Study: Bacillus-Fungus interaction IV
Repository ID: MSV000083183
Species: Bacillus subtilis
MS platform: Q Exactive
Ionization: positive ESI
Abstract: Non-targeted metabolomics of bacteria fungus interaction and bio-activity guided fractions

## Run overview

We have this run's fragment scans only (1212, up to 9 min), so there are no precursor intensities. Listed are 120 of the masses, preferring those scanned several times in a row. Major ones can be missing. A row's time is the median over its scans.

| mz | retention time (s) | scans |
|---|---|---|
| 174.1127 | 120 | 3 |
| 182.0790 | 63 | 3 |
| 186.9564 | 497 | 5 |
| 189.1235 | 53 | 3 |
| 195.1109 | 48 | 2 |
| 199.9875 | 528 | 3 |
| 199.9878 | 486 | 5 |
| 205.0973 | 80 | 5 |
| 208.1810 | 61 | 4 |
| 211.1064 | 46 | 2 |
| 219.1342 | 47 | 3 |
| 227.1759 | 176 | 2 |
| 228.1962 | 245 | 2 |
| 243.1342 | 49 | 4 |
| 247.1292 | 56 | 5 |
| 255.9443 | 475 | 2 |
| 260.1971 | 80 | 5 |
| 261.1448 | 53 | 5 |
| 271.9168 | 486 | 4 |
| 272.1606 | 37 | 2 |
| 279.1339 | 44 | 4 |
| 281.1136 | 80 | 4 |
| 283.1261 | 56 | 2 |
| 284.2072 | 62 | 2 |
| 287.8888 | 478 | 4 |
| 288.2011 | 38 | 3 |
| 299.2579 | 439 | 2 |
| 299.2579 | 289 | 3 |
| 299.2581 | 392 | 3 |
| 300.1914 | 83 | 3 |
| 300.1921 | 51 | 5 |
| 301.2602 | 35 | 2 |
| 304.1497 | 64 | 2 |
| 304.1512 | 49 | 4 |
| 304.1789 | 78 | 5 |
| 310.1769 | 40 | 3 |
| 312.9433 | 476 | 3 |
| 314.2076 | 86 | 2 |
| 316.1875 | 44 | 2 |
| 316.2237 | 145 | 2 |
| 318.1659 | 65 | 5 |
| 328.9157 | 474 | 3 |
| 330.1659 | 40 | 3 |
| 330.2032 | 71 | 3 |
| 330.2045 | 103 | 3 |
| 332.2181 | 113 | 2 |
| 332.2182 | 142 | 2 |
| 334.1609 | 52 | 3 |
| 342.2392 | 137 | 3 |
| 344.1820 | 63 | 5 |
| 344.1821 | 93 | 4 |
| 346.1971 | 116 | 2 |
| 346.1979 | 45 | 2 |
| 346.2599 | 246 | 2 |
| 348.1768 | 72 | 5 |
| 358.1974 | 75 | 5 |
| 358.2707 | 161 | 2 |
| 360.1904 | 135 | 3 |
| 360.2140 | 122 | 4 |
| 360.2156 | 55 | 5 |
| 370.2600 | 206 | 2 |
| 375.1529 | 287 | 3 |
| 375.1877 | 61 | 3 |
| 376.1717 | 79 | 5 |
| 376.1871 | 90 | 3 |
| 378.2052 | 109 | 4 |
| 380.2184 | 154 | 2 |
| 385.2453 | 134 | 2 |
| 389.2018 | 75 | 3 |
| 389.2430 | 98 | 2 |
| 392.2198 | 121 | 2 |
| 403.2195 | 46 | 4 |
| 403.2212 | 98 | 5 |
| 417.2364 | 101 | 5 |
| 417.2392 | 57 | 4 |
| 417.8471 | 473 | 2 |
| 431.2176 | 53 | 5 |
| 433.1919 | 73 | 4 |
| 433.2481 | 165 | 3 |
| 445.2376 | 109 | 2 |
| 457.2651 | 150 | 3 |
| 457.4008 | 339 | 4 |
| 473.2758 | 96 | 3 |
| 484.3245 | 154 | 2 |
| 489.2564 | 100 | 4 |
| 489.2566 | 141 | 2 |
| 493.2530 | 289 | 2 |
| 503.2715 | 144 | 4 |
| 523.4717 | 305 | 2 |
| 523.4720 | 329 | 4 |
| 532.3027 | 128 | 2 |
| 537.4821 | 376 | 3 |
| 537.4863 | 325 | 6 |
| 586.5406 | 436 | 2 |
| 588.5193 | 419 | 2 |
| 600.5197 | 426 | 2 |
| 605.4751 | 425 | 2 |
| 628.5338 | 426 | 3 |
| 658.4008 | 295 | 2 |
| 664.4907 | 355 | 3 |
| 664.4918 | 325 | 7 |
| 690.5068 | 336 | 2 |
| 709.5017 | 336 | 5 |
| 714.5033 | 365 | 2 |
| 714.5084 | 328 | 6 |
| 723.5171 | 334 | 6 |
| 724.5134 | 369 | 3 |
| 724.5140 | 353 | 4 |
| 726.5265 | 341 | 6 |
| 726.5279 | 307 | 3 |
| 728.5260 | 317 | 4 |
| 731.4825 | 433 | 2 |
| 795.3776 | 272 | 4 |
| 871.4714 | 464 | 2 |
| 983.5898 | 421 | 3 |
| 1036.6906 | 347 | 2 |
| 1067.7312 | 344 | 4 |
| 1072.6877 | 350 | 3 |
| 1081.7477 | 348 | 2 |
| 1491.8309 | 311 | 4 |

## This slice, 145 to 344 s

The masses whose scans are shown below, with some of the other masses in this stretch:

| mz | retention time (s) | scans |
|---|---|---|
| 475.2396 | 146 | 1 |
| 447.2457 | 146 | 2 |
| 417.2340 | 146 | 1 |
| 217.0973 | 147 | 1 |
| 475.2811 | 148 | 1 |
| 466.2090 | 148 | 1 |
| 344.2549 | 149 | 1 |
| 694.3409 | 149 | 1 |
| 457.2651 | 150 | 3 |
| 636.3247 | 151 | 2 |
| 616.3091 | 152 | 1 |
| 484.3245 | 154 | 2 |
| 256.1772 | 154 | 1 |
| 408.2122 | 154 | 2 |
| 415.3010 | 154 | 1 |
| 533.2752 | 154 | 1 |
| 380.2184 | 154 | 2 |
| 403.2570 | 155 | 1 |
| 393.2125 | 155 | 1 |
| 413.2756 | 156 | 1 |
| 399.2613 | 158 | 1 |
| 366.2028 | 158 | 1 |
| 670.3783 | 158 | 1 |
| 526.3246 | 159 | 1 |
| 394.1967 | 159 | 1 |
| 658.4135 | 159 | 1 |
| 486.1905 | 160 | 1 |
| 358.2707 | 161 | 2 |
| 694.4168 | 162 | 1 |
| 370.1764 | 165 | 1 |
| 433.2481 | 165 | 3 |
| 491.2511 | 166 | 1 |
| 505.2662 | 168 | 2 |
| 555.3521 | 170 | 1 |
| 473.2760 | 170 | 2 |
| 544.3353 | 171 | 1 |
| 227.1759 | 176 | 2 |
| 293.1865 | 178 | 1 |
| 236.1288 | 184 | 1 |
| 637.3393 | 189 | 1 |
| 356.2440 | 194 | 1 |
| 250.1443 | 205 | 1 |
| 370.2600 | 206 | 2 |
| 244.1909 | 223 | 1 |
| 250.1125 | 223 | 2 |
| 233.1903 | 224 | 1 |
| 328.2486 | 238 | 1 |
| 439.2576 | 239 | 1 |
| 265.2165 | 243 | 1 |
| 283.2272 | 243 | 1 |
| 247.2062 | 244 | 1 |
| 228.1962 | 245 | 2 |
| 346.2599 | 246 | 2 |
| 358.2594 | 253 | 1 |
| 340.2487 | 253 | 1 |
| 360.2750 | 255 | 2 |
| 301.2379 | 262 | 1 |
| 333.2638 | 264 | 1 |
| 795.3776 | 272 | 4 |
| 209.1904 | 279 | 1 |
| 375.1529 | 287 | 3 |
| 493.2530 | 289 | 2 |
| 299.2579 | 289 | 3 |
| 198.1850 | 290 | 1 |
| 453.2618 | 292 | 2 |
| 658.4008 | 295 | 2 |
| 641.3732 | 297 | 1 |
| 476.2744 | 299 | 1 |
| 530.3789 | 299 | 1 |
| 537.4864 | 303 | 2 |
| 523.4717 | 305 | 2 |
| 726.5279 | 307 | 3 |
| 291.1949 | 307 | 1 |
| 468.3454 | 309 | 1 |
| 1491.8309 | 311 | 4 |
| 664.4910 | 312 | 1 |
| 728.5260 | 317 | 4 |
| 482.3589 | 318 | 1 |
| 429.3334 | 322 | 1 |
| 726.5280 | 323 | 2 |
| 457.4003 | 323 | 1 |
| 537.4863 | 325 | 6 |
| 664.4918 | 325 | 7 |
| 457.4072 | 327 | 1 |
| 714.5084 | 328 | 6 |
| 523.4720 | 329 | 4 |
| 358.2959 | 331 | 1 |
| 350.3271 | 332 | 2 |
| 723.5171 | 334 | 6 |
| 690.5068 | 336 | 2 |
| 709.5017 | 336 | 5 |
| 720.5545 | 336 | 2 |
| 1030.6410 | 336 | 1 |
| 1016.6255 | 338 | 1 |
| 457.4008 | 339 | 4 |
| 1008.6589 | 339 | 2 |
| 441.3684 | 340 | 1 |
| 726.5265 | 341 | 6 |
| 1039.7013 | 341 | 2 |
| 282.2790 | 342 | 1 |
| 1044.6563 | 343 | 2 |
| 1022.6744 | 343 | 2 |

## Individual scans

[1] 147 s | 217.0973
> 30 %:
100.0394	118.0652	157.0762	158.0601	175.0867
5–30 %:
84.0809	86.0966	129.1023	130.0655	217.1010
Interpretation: Tentatively N-Acetyl-beta-oxotryptamine, CC(=O)NCC(=O)c1c[nH]c2ccccc12 (C12H12N2O2, [M+H]+).
Possible structures for C12H12N2O2 [M+H]+ (probability):
N-Acetyl-beta-oxotryptamine, CC(=O)NCC(=O)c1c[nH]c2ccccc12: 0.69
N-[(1S)-1-(1H-indol-3-yl)-2-oxoethyl]acetamide, CC(=O)NC(C=O)c1c[nH]c2ccccc12: 0.04
not listed: 0.27
Assigned peaks:
m/z 175.0867 C10H11N2O+ (C2H2O lost)
m/z 158.0601 C10H8NO+ (C2H5NO lost)
m/z 157.0762 C10H9N2+ (C2H4O2 lost)
m/z 130.0655 C9H8N+ (C3H5NO2 lost)
m/z 118.0652 C8H8N+ (C4H5NO2 lost)
m/z 100.0394 C4H6NO2+

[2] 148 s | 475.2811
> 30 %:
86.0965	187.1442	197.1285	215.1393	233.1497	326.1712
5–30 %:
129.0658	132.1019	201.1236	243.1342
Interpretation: By mass alone: 132.1019 C6H14NO2+, 129.0658 C5H9N2O2+, 86.0965 C5H12N+.

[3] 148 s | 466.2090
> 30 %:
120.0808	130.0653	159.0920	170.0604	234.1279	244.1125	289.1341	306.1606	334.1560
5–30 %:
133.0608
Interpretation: Likely NC(=O)CC(NC(=O)C(Cc1ccccc1)NC(=O)C(N)Cc1c[nH]c2ccccc12)C(=O)O or a close isomer (C24H27N5O5, [M+H]+). Class: Polypeptides.
Assigned peaks:
m/z 334.1560 C20H20N3O2+
m/z 306.1606 C19H20N3O+
m/z 289.1341 C19H17N2O+
m/z 244.1125 C18H14N+
m/z 234.1279 C17H16N+
m/z 170.0604 C11H8NO+
m/z 159.0920 C10H11N2+
m/z 133.0608 C4H9N2O3+
m/z 130.0653 C9H8N+
m/z 120.0808 C8H10N+

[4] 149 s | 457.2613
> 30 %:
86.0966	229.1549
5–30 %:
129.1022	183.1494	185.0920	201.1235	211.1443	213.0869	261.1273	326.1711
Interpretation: By mass alone: 129.1022 C6H13N2O+, 86.0966 C5H12N+.

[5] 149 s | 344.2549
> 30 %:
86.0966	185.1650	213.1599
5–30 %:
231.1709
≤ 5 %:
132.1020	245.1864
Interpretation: Tentatively Val-Leu-Ile, CCC(C)C(NC(=O)C(CC(C)C)NC(=O)C(N)C(C)C)C(=O)O or a related isomer (C17H33N3O4, [M+H]+). Class: Polypeptides.
Assigned peaks:
m/z 245.1864 C12H25N2O3+ (C5H9NO lost)
m/z 231.1709 C11H23N2O3+
m/z 213.1599 C11H21N2O2+
m/z 185.1650 C10H21N2O+
m/z 132.1020 C6H14NO2+
m/z 86.0966 C5H12N+

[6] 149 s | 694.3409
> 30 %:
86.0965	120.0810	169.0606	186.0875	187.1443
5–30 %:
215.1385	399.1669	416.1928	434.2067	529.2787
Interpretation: Likely formula C31H47N7O11 ([M+H]+, ion C31H48N7O11+).
Assigned peaks:
m/z 434.2067 C22H30N2O7+•
m/z 215.1385 C10H19N2O3+
m/z 187.1443 C9H19N2O2+
m/z 186.0875 C7H12N3O3+
m/z 169.0606 C7H9N2O3+
m/z 120.0810 C8H10N+
m/z 86.0965 C5H12N+

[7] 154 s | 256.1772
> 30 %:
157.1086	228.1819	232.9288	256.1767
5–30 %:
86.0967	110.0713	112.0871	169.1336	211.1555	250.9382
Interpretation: Losses from the precursor: CO to 228.1819, CH3NO to 211.1555. By mass alone: 169.1336 C9H17N2O+, 157.1086 C6H13N4O+, 112.0871 C5H10N3+, 110.0713 C5H8N3+, 86.0967 C5H12N+.

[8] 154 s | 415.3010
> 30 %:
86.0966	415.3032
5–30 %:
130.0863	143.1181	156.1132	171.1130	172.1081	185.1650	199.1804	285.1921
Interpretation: By mass alone: 172.1081 C7H14N3O2+, 171.1130 C8H15N2O2+, 156.1132 C7H14N3O+, 143.1181 C7H15N2O+, 130.0863 C6H12NO2+, 86.0966 C5H12N+. Ranked ion formulas (unconfirmed): C22H43N2O3S+, score 0.08.

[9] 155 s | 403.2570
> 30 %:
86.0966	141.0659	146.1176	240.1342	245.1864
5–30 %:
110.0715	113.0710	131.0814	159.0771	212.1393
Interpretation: Ion formula probably C18H35N4O6+.
Assigned peaks:
m/z 245.1864 C12H25N2O3+
m/z 240.1342 C11H18N3O3+
m/z 212.1393 C10H18N3O2+
m/z 159.0771 C6H11N2O3+
m/z 146.1176 C7H16NO2+
m/z 141.0659 C6H9N2O2+
m/z 131.0814 C5H11N2O2+
m/z 113.0710 C5H9N2O+
m/z 110.0715 C5H8N3+
m/z 86.0966 C5H12N+

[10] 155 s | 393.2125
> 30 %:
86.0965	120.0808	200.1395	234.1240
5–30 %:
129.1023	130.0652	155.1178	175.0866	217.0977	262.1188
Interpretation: Tentatively Asn-Ile-Phe, CCC(C)C(NC(=O)C(N)CC(N)=O)C(=O)NC(Cc1ccccc1)C(=O)O or a related isomer (C19H28N4O5, [M+H]+). Class: Polypeptides.
Assigned peaks:
m/z 262.1188 C13H16N3O3+
m/z 234.1240 C12H16N3O2+
m/z 217.0977 C12H13N2O2+
m/z 200.1395 C9H18N3O2+
m/z 175.0866 C10H11N2O+
m/z 155.1178 C8H15N2O+
m/z 130.0652 C9H8N+
m/z 129.1023 C6H13N2O+
m/z 120.0808 C8H10N+
m/z 86.0965 C5H12N+

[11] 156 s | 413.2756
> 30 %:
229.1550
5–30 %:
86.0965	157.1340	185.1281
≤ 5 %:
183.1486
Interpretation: Likely formula C20H36N4O5 ([M+H]+, ion C20H37N4O5+). Class: Polypeptides.
Assigned peaks:
m/z 229.1550 C11H21N2O3+
m/z 185.1281 C9H17N2O2+
m/z 157.1340 C8H17N2O+
m/z 86.0965 C5H12N+

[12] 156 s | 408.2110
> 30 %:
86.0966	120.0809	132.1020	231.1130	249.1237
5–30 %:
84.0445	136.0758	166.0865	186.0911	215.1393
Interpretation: Likely formula C20H29N3O6 ([M+H]+, ion C20H30N3O6+). Class: Polypeptides.
Possible structures for C20H29N3O6 [M+H]+ (probability):
Glu-Phe-Ile, CCC(C)C(NC(=O)C(Cc1ccccc1)NC(=O)C(N)CCC(=O)O)C(=O)O: 0.10
Glu-Ile-Phe, CCC(C)C(NC(=O)C(N)CCC(=O)O)C(=O)NC(Cc1ccccc1)C(=O)O: 0.07
not listed: 0.83
Assigned peaks:
m/z 249.1237 C13H17N2O3+
m/z 231.1130 C13H15N2O2+
m/z 215.1393 C10H19N2O3+
m/z 186.0911 C12H12NO+
m/z 166.0865 C9H12NO2+
m/z 136.0758 C8H10NO+
m/z 132.1020 C6H14NO2+
m/z 120.0809 C8H10N+
m/z 86.0966 C5H12N+
m/z 84.0445 C4H6NO+

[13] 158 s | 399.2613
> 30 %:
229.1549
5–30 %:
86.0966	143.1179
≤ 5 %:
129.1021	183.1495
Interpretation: Likely formula C19H34N4O5 ([M+H]+, ion C19H35N4O5+). This scan alone may not settle the call.
Assigned peaks:
m/z 229.1549 C11H21N2O3+
m/z 143.1179 C7H15N2O+
m/z 86.0966 C5H12N+

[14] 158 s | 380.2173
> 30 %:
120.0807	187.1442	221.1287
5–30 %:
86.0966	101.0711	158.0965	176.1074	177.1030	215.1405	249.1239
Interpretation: Likely formula C19H29N3O5 ([M+H]+, ion C19H30N3O5+). Class: Polypeptides.
Possible structures for C19H29N3O5 [M+H]+ (probability):
Thr-Phe-Ile, CCC(C)C(NC(=O)C(Cc1ccccc1)NC(=O)C(N)C(C)O)C(=O)O: 0.16
Thr-Phe-Leu, CC(C)CC(NC(=O)C(Cc1ccccc1)NC(=O)C(N)C(C)O)C(=O)O: 0.05
not listed: 0.79
Assigned peaks:
m/z 249.1239 C13H17N2O3+
m/z 221.1287 C12H17N2O2+
m/z 187.1442 C9H19N2O2+
m/z 177.1030 C10H13N2O+
m/z 176.1074 C11H14NO+
m/z 158.0965 C11H12N+
m/z 120.0807 C8H10N+
m/z 101.0711 C4H9N2O+
m/z 86.0966 C5H12N+

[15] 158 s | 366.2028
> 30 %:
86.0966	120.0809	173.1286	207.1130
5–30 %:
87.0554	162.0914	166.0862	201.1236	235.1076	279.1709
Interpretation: Tentatively Ser-Leu-Phe, CC(C)CC(NC(=O)C(N)CO)C(=O)NC(Cc1ccccc1)C(=O)O or a related isomer (C18H27N3O5, [M+H]+). Class: Polypeptides.
Possible structures for C18H27N3O5 [M+H]+ (probability):
Ser-Leu-Phe, CC(C)CC(NC(=O)C(N)CO)C(=O)NC(Cc1ccccc1)C(=O)O: 0.26
Ser-Ile-Phe, CCC(C)C(NC(=O)C(N)CO)C(=O)NC(Cc1ccccc1)C(=O)O: 0.07
not listed: 0.67
Assigned peaks:
m/z 279.1709 C15H23N2O3+ (C3H5NO2 lost)
m/z 235.1076 C12H15N2O3+
m/z 207.1130 C11H15N2O2+
m/z 201.1236 C9H17N2O3+
m/z 173.1286 C8H17N2O2+
m/z 166.0862 C9H12NO2+
m/z 162.0914 C10H12NO+
m/z 120.0809 C8H10N+
m/z 87.0554 C3H7N2O+
m/z 86.0966 C5H12N+

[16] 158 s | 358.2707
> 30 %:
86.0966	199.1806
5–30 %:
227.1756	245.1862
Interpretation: Likely formula C18H35N3O4 ([M+H]+, ion C18H36N3O4+).
Possible structures for C18H35N3O4 [M+H]+ (probability):
Leu-leu-leu, CC(C)CC(N)C(=O)NC(CC(C)C)C(=O)NC(CC(C)C)C(=O)O: 0.15
Ile-Ile-Ile, CCC(C)C(N)C(=O)NC(C(=O)NC(C(=O)O)C(C)CC)C(C)CC: 0.04
not listed: 0.81
Assigned peaks:
m/z 245.1862 C12H25N2O3+
m/z 227.1756 C12H23N2O2+
m/z 199.1806 C11H23N2O+
m/z 86.0966 C5H12N+

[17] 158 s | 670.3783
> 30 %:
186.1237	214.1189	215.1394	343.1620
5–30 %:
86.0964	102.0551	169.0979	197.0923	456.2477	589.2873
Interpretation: By mass alone: 102.0551 C4H8NO2+, 86.0964 C5H12N+.

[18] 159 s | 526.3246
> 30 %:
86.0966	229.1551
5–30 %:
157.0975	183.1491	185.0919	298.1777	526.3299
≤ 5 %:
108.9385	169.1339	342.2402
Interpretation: Ion formula probably C25H44N5O7+. Another ion of the same compound would help confirm this.
Assigned peaks:
m/z 526.3299 C25H44N5O7+ precursor
m/z 298.1777 C16H26O5+•
m/z 229.1551 C11H21N2O3+
m/z 185.0919 C8H13N2O3+
m/z 183.1491 C10H19N2O+
m/z 169.1339 C9H17N2O+
m/z 157.0975 C7H13N2O2+
m/z 86.0966 C5H12N+

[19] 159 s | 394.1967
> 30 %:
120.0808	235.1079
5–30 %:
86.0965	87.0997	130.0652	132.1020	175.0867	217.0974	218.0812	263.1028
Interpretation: Likely formula C19H27N3O6 ([M+H]+, ion C19H28N3O6+). Class: Polypeptides.
Assigned peaks:
m/z 263.1028 C13H15N2O4+
m/z 235.1079 C12H15N2O3+
m/z 218.0812 C12H12NO3+
m/z 217.0974 C12H13N2O2+
m/z 175.0867 C10H11N2O+
m/z 132.1020 C6H14NO2+
m/z 130.0652 C9H8N+
m/z 120.0808 C8H10N+
m/z 86.0965 C5H12N+

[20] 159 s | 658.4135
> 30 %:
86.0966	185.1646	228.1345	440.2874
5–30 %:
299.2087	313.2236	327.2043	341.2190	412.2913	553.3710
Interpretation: Likely formula C30H55N7O9 ([M+H]+, ion C30H56N7O9+).
Assigned peaks:
m/z 553.3710 C27H49N6O6+
m/z 341.2190 C16H29N4O4+
m/z 313.2236 C15H29N4O3+
m/z 299.2087 C14H27N4O3+
m/z 228.1345 C10H18N3O3+
m/z 185.1646 C10H21N2O+
m/z 86.0966 C5H12N+

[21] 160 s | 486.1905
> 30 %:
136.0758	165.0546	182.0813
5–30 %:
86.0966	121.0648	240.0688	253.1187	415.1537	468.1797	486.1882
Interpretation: Ion formula probably C21H32N3O8S+.
Assigned peaks:
m/z 486.1882 C21H32N3O8S+ precursor
m/z 468.1797 C21H30N3O7S+ (H2O lost)
m/z 415.1537 C18H27N2O7S+ (C3H5NO lost)
m/z 253.1187 C12H17N2O4+
m/z 240.0688 C11H14NO3S+
m/z 182.0813 C9H12NO3+
m/z 165.0546 C9H9O3+
m/z 136.0758 C8H10NO+
m/z 121.0648 C8H9O+
m/z 86.0966 C5H12N+

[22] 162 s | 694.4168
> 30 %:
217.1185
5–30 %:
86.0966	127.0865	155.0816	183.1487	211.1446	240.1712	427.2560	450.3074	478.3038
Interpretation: Ion formula probably C33H56N7O9+.
Assigned peaks:
m/z 478.3038 C24H40N5O5+
m/z 427.2560 C20H35N4O6+
m/z 240.1712 C12H22N3O2+
m/z 217.1185 C9H17N2O4+
m/z 211.1446 C11H19N2O2+
m/z 183.1487 C10H19N2O+
m/z 155.0816 C7H11N2O2+
m/z 127.0865 C6H11N2O+
m/z 86.0966 C5H12N+

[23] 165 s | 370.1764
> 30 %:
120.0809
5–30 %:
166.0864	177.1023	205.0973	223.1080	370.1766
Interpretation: Likely Phe-Gly-Phe, NC(Cc1ccccc1)C(=O)NCC(=O)NC(Cc1ccccc1)C(=O)O or a close isomer (C20H23N3O4, [M+H]+).
Assigned peaks:
m/z 370.1766 C20H24N3O4+ precursor
m/z 223.1080 C11H15N2O3+
m/z 205.0973 C11H13N2O2+
m/z 177.1023 C10H13N2O+
m/z 166.0864 C9H12NO2+
m/z 120.0809 C8H10N+

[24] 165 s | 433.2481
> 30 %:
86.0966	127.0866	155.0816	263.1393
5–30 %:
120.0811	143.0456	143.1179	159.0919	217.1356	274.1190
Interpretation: By mass alone: 159.0919 C10H11N2+, 155.0816 C7H11N2O2+, 143.1179 C7H15N2O+, 143.0456 C5H7N2O3+, 127.0866 C6H11N2O+, 120.0811 C8H10N+, 86.0966 C5H12N+.

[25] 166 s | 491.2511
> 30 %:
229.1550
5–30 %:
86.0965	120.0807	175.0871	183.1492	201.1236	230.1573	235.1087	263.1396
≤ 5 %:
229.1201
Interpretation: Ion formula C24H35N4O7+; adduct and structure open.
Assigned peaks:
m/z 263.1396 C14H19N2O3+
m/z 235.1087 C12H15N2O3+
m/z 229.1550 C11H21N2O3+
m/z 201.1236 C9H17N2O3+
m/z 183.1492 C10H19N2O+
m/z 175.0871 C10H11N2O+
m/z 120.0807 C8H10N+
m/z 86.0965 C5H12N+

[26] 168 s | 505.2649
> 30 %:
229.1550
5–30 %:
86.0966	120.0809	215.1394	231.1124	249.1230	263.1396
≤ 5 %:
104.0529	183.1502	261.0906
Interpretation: Ion formula C25H37N4O7+; adduct and structure open.
Assigned peaks:
m/z 263.1396 C14H19N2O3+
m/z 249.1230 C13H17N2O3+
m/z 231.1124 C13H15N2O2+
m/z 229.1550 C11H21N2O3+
m/z 215.1394 C10H19N2O3+
m/z 183.1502 C10H19N2O+
m/z 120.0809 C8H10N+
m/z 86.0966 C5H12N+

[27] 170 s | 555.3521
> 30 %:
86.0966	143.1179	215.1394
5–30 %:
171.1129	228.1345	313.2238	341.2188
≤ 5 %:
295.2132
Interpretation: Ion formula probably C26H47N6O7+.
Assigned peaks:
m/z 341.2188 C16H29N4O4+
m/z 313.2238 C15H29N4O3+
m/z 295.2132 C15H27N4O2+
m/z 228.1345 C10H18N3O3+
m/z 215.1394 C10H19N2O3+
m/z 171.1129 C8H15N2O2+
m/z 143.1179 C7H15N2O+
m/z 86.0966 C5H12N+

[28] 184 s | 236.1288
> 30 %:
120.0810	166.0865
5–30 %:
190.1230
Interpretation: Neutral formula C13H17NO3 ([M+H]+); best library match Phe-C4:0, SMILES CCCC(=O)NC(Cc1ccccc1)C(=O)O. No standard was run, so an isomer is possible.
Assigned peaks:
m/z 190.1230 C12H16NO+ (CH2O2 lost)
m/z 166.0865 C9H12NO2+ from *NC(Cc1ccccc1)C(=O)O
m/z 120.0810 C8H10N+ phenylalanine immonium

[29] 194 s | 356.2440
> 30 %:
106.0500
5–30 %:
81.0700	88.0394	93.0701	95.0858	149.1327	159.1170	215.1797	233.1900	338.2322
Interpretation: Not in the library, but it fragments like FA 15:1 amide of serine offset by +27.9949 = +CO. Formula C19H33NO5, [M+H]+. The formula is firmer than the structure.
Assigned peaks:
m/z 338.2322 C19H32NO4+ (H2O lost)
m/z 233.1900 C16H25O+
m/z 149.1327 C11H17+
m/z 106.0500 C3H8NO3+
m/z 95.0858 C7H11+
m/z 93.0701 C7H9+
m/z 88.0394 C3H6NO2+
m/z 81.0700 C6H9+

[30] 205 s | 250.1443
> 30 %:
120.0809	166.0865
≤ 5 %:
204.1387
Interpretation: Ion formula C14H20NO3+; adduct and structure open. Class: Carboxylic acids and derivatives.
Assigned peaks:
m/z 166.0865 C9H12NO2+ (C5H8O lost)
m/z 120.0809 C8H10N+

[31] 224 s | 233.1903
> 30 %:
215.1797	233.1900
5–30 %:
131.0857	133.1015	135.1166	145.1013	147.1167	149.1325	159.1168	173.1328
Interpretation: Ion formula C16H25O+; adduct and structure open.
Assigned peaks:
m/z 233.1900 C16H25O+ precursor
m/z 215.1797 C16H23+ (H2O lost)
m/z 173.1328 C13H17+ (C3H8O lost)
m/z 159.1168 C12H15+ (C4H10O lost)
m/z 149.1325 C11H17+ (C5H8O lost)
m/z 147.1167 C11H15+ (C5H10O lost)
m/z 145.1013 C11H13+ (C5H12O lost)
m/z 135.1166 C10H15+ (C6H10O lost)
m/z 133.1015 C10H13+
m/z 131.0857 C10H11+

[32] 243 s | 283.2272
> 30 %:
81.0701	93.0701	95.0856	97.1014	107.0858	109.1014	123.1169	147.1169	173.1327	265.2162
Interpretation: Ion formula C17H31O3+; adduct and structure open.
Assigned peaks:
m/z 265.2162 C17H29O2+ (H2O lost)
m/z 147.1169 C11H15+
m/z 123.1169 C9H15+
m/z 109.1014 C8H13+
m/z 107.0858 C8H11+
m/z 97.1014 C7H13+
m/z 95.0856 C7H11+
m/z 93.0701 C7H9+
m/z 81.0701 C6H9+

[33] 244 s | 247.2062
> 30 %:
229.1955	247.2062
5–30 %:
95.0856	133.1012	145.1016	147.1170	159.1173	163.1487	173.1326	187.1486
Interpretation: Ion formula C17H27O+; adduct and structure open.
Assigned peaks:
m/z 247.2062 C17H27O+ precursor
m/z 229.1955 C17H25+ (H2O lost)
m/z 187.1486 C14H19+ (C3H8O lost)
m/z 173.1326 C13H17+ (C4H10O lost)
m/z 163.1487 C12H19+ (C5H8O lost)
m/z 159.1173 C12H15+ (C5H12O lost)
m/z 147.1170 C11H15+
m/z 145.1016 C11H13+
m/z 133.1012 C10H13+
m/z 95.0856 C7H11+

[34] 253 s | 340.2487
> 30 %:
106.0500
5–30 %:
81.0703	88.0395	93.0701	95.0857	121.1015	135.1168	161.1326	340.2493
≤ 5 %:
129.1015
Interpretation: Likely formula C19H33NO4 ([M+H]+, ion C19H34NO4+). Class: Carboxylic acids and derivatives.
Assigned peaks:
m/z 340.2493 C19H34NO4+ precursor
m/z 161.1326 C12H17+
m/z 135.1168 C10H15+
m/z 121.1015 C9H13+
m/z 106.0500 C3H8NO3+
m/z 95.0857 C7H11+
m/z 93.0701 C7H9+
m/z 88.0395 C3H6NO2+
m/z 81.0703 C6H9+

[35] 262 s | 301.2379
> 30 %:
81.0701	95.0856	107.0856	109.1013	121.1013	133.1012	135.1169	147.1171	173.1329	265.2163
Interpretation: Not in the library, but it fragments like 13,14-dihydro Prostaglandin F1-alpha (CCCCCC(O)CCC1C(O)CC(O)C1CCCCCCC(=O)O) offset by -58.0419 = -C3H6O. Formula C17H32O4, [M+H]+. The formula is firmer than the structure.
Assigned peaks:
m/z 265.2163 C17H29O2+ (2 H2O lost)
m/z 147.1171 C11H15+
m/z 135.1169 C10H15+
m/z 133.1012 C10H13+
m/z 121.1013 C9H13+
m/z 109.1013 C8H13+
m/z 107.0856 C8H11+
m/z 95.0856 C7H11+
m/z 81.0701 C6H9+

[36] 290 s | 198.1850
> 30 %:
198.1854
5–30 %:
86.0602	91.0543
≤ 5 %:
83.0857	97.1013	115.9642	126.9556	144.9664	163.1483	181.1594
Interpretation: Likely formula C12H23NO ([M+H]+, ion C12H24NO+).
Assigned peaks:
m/z 198.1854 C12H24NO+ precursor
m/z 181.1594 C12H21O+ (NH3 lost)
m/z 163.1483 C12H19+ (H2O + NH3 lost)
m/z 97.1013 C7H13+
m/z 91.0543 C7H7+
m/z 86.0602 C4H8NO+
m/z 83.0857 C6H11+

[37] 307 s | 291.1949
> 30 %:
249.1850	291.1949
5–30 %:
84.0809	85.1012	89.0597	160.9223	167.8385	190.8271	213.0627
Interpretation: Losses from the precursor: C2H2O to 249.1850. By mass alone: 89.0597 C4H9O2+, 85.1012 C6H13+, 84.0809 C5H10N+.

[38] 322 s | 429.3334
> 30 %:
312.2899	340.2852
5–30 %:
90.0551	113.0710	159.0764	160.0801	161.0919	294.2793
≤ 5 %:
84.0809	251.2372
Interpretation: Likely formula C23H44N2O5 ([M+H]+, ion C23H45N2O5+). Class: Carboxylic acids and derivatives.
Possible structures for C23H44N2O5 [M+H]+ (probability):
CCCCCCCCCCCCCCC(O)CC(=O)NC(C)C(=O)NC(C)C(=O)O (in silico): 0.17
not listed: 0.83
Assigned peaks:
m/z 340.2852 C20H38NO3+ (C3H7NO2 lost)
m/z 312.2899 C19H38NO2+
m/z 294.2793 C19H36NO+
m/z 251.2372 C17H31O+
m/z 161.0919 C6H13N2O3+
m/z 159.0764 C6H11N2O3+
m/z 113.0710 C5H9N2O+
m/z 90.0551 C3H8NO2+

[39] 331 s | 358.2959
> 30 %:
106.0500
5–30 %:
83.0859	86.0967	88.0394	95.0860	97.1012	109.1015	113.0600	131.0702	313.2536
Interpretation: Ion formula C20H40NO4+; adduct and structure open. Class: Carboxylic acids and derivatives.
Assigned peaks:
m/z 131.0702 C6H11O3+
m/z 113.0600 C6H9O2+
m/z 109.1015 C8H13+
m/z 106.0500 C3H8NO3+
m/z 97.1012 C7H13+
m/z 95.0860 C7H11+
m/z 88.0394 C3H6NO2+
m/z 86.0967 C5H12N+
m/z 83.0859 C6H11+

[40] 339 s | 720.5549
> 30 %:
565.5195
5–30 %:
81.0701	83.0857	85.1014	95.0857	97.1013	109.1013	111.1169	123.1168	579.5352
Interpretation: Ion formula C39H79NO8P+; adduct and structure open. Class: Glycerophospholipids.
Assigned peaks:
m/z 579.5352 C37H71O4+
m/z 565.5195 C36H69O4+
m/z 123.1168 C9H15+
m/z 111.1169 C8H15+
m/z 109.1013 C8H13+
m/z 97.1013 C7H13+
m/z 95.0857 C7H11+
m/z 85.1014 C6H13+
m/z 83.0857 C6H11+
m/z 81.0701 C6H9+

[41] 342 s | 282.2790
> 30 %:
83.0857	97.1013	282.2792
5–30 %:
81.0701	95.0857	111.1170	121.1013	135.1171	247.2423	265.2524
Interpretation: Ion formula C18H36NO+; adduct and structure open. Class: Fatty Acyls.
Assigned peaks:
m/z 282.2792 C18H36NO+ precursor
m/z 265.2524 C18H33O+ (NH3 lost)
m/z 247.2423 C18H31+ (H2O + NH3 lost)
m/z 135.1171 C10H15+
m/z 121.1013 C9H13+
m/z 111.1170 C8H15+
m/z 97.1013 C7H13+
m/z 95.0857 C7H11+
m/z 83.0857 C6H11+
m/z 81.0701 C6H9+

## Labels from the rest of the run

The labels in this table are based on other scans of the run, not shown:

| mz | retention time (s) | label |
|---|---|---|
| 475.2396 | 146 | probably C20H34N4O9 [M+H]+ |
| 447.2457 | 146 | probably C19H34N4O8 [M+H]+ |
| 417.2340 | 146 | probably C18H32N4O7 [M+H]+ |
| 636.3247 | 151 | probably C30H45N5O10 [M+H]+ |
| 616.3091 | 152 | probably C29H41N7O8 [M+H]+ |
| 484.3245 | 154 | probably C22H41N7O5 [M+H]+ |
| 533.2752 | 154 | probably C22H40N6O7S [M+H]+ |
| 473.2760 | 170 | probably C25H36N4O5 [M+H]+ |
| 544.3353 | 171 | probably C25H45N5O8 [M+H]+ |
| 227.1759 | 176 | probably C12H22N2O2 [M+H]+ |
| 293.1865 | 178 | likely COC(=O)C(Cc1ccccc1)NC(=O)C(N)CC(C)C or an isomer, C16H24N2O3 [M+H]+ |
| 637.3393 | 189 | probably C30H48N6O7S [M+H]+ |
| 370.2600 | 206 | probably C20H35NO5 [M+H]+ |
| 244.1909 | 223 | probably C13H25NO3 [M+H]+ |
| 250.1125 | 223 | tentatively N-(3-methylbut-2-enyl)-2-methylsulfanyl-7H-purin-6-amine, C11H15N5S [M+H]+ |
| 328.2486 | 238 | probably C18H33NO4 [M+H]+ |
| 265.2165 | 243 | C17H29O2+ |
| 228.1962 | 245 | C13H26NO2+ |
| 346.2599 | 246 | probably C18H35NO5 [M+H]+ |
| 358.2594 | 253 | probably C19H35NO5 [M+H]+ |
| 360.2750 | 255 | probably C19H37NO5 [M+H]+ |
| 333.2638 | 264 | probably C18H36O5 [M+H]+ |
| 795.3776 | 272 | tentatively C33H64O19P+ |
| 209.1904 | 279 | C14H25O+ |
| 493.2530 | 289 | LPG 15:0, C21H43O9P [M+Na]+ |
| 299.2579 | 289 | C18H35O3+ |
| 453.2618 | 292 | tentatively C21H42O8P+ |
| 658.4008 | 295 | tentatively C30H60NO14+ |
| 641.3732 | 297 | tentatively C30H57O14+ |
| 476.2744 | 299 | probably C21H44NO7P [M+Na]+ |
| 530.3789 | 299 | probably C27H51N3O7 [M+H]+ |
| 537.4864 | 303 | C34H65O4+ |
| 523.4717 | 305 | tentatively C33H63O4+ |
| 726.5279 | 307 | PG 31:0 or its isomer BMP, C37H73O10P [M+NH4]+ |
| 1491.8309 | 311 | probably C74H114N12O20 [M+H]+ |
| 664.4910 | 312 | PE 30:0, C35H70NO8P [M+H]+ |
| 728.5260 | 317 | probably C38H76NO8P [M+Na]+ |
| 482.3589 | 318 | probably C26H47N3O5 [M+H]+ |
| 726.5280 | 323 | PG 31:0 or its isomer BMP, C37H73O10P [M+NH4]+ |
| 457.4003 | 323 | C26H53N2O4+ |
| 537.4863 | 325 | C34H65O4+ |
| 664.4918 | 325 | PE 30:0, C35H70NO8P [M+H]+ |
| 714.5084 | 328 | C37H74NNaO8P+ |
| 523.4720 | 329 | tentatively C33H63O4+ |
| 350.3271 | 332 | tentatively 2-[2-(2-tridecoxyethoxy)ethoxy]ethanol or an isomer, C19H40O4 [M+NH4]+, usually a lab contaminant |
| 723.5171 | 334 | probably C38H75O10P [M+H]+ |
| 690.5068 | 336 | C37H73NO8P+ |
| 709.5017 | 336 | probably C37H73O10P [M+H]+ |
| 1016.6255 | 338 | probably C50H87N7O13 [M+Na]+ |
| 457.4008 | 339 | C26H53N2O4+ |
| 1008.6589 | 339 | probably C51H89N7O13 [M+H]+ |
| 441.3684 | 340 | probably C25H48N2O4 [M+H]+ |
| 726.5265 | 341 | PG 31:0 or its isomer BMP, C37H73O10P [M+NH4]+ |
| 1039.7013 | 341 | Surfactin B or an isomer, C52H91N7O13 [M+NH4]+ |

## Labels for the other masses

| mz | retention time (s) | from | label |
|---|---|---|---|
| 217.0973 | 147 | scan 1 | tentatively N-Acetyl-beta-oxotryptamine, C12H12N2O2 [M+H]+ |
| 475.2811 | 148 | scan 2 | not assigned |
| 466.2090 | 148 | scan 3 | likely NC(=O)CC(NC(=O)C(Cc1ccccc1)NC(=O)C(N)Cc1c[nH]c2ccccc12)C(=O)O or an isomer, C24H27N5O5 [M+H]+ |
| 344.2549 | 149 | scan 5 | tentatively Val-Leu-Ile or an isomer, C17H33N3O4 [M+H]+ |
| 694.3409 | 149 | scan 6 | probably C31H47N7O11 [M+H]+ |
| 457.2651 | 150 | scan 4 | not assigned |
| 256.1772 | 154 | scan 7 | not assigned |
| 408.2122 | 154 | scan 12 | probably C20H29N3O6 [M+H]+ |
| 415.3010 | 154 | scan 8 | not assigned |
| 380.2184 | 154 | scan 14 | probably C19H29N3O5 [M+H]+ |
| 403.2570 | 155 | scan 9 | tentatively C18H35N4O6+ |
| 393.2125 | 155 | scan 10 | tentatively Asn-Ile-Phe or an isomer, C19H28N4O5 [M+H]+ |
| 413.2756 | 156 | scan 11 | probably C20H36N4O5 [M+H]+ |
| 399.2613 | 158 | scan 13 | probably C19H34N4O5 [M+H]+ |
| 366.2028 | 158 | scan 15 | tentatively Ser-Leu-Phe or an isomer, C18H27N3O5 [M+H]+ |
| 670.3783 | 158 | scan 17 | not assigned |
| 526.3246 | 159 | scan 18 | tentatively C25H44N5O7+ |
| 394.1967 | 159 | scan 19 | probably C19H27N3O6 [M+H]+ |
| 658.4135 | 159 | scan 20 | probably C30H55N7O9 [M+H]+ |
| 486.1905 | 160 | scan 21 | tentatively C21H32N3O8S+ |
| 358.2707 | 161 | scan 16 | probably C18H35N3O4 [M+H]+ |
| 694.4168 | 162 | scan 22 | tentatively C33H56N7O9+ |
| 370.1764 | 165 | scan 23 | likely Phe-Gly-Phe or an isomer, C20H23N3O4 [M+H]+ |
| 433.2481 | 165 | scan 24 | not assigned |
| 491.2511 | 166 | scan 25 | C24H35N4O7+ |
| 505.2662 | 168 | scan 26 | C25H37N4O7+ |
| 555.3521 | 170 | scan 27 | tentatively C26H47N6O7+ |
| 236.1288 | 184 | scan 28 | putatively Phe-C4:0, C13H17NO3 [M+H]+ |
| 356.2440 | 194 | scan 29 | probably C19H33NO5 [M+H]+ |
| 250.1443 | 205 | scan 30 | C14H20NO3+ |
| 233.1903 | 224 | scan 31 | C16H25O+ |
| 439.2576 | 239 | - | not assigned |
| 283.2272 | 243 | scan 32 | C17H31O3+ |
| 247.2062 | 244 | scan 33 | C17H27O+ |
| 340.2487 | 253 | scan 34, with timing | probably [M+H-H2O]+ of the molecule that gives 358.2594 (C19H35NO5) |
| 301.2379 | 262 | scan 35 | probably C17H32O4 [M+H]+ |
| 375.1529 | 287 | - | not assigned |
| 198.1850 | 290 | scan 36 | probably C12H23NO [M+H]+ |
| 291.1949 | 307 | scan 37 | not assigned |
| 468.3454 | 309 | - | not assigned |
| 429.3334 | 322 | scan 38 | probably C23H44N2O5 [M+H]+ |
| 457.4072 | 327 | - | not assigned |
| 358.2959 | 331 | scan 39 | C20H40NO4+ |
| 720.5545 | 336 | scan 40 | C39H79NO8P+ |
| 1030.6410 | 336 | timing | probably [M+Na]+ of the molecule that gives 1008.6589 (C51H89N7O13) |
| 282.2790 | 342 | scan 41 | C18H36NO+ |
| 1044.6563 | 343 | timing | probably [M+Na]+ of the molecule that gives 1039.7013 (Surfactin B or an isomer) |
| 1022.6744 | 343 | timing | probably [M+H]+ of the molecule that gives 1039.7013 (Surfactin B or an isomer) |

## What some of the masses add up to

- At 253 s, 2 masses probably come from one molecule, C19H35NO5: 358.2594 [M+H]+ and 340.2487 [M+H-H2O]+.
- At 339 s, 2 masses probably come from one molecule, C51H89N7O13: 1008.6589 [M+H]+ and 1030.6410 [M+Na]+.
- At 341 s, 3 masses probably come from one molecule, Surfactin B or an isomer (C52H91N7O13): 1039.7013 [M+NH4]+, 1022.6744 [M+H]+ and 1044.6563 [M+Na]+.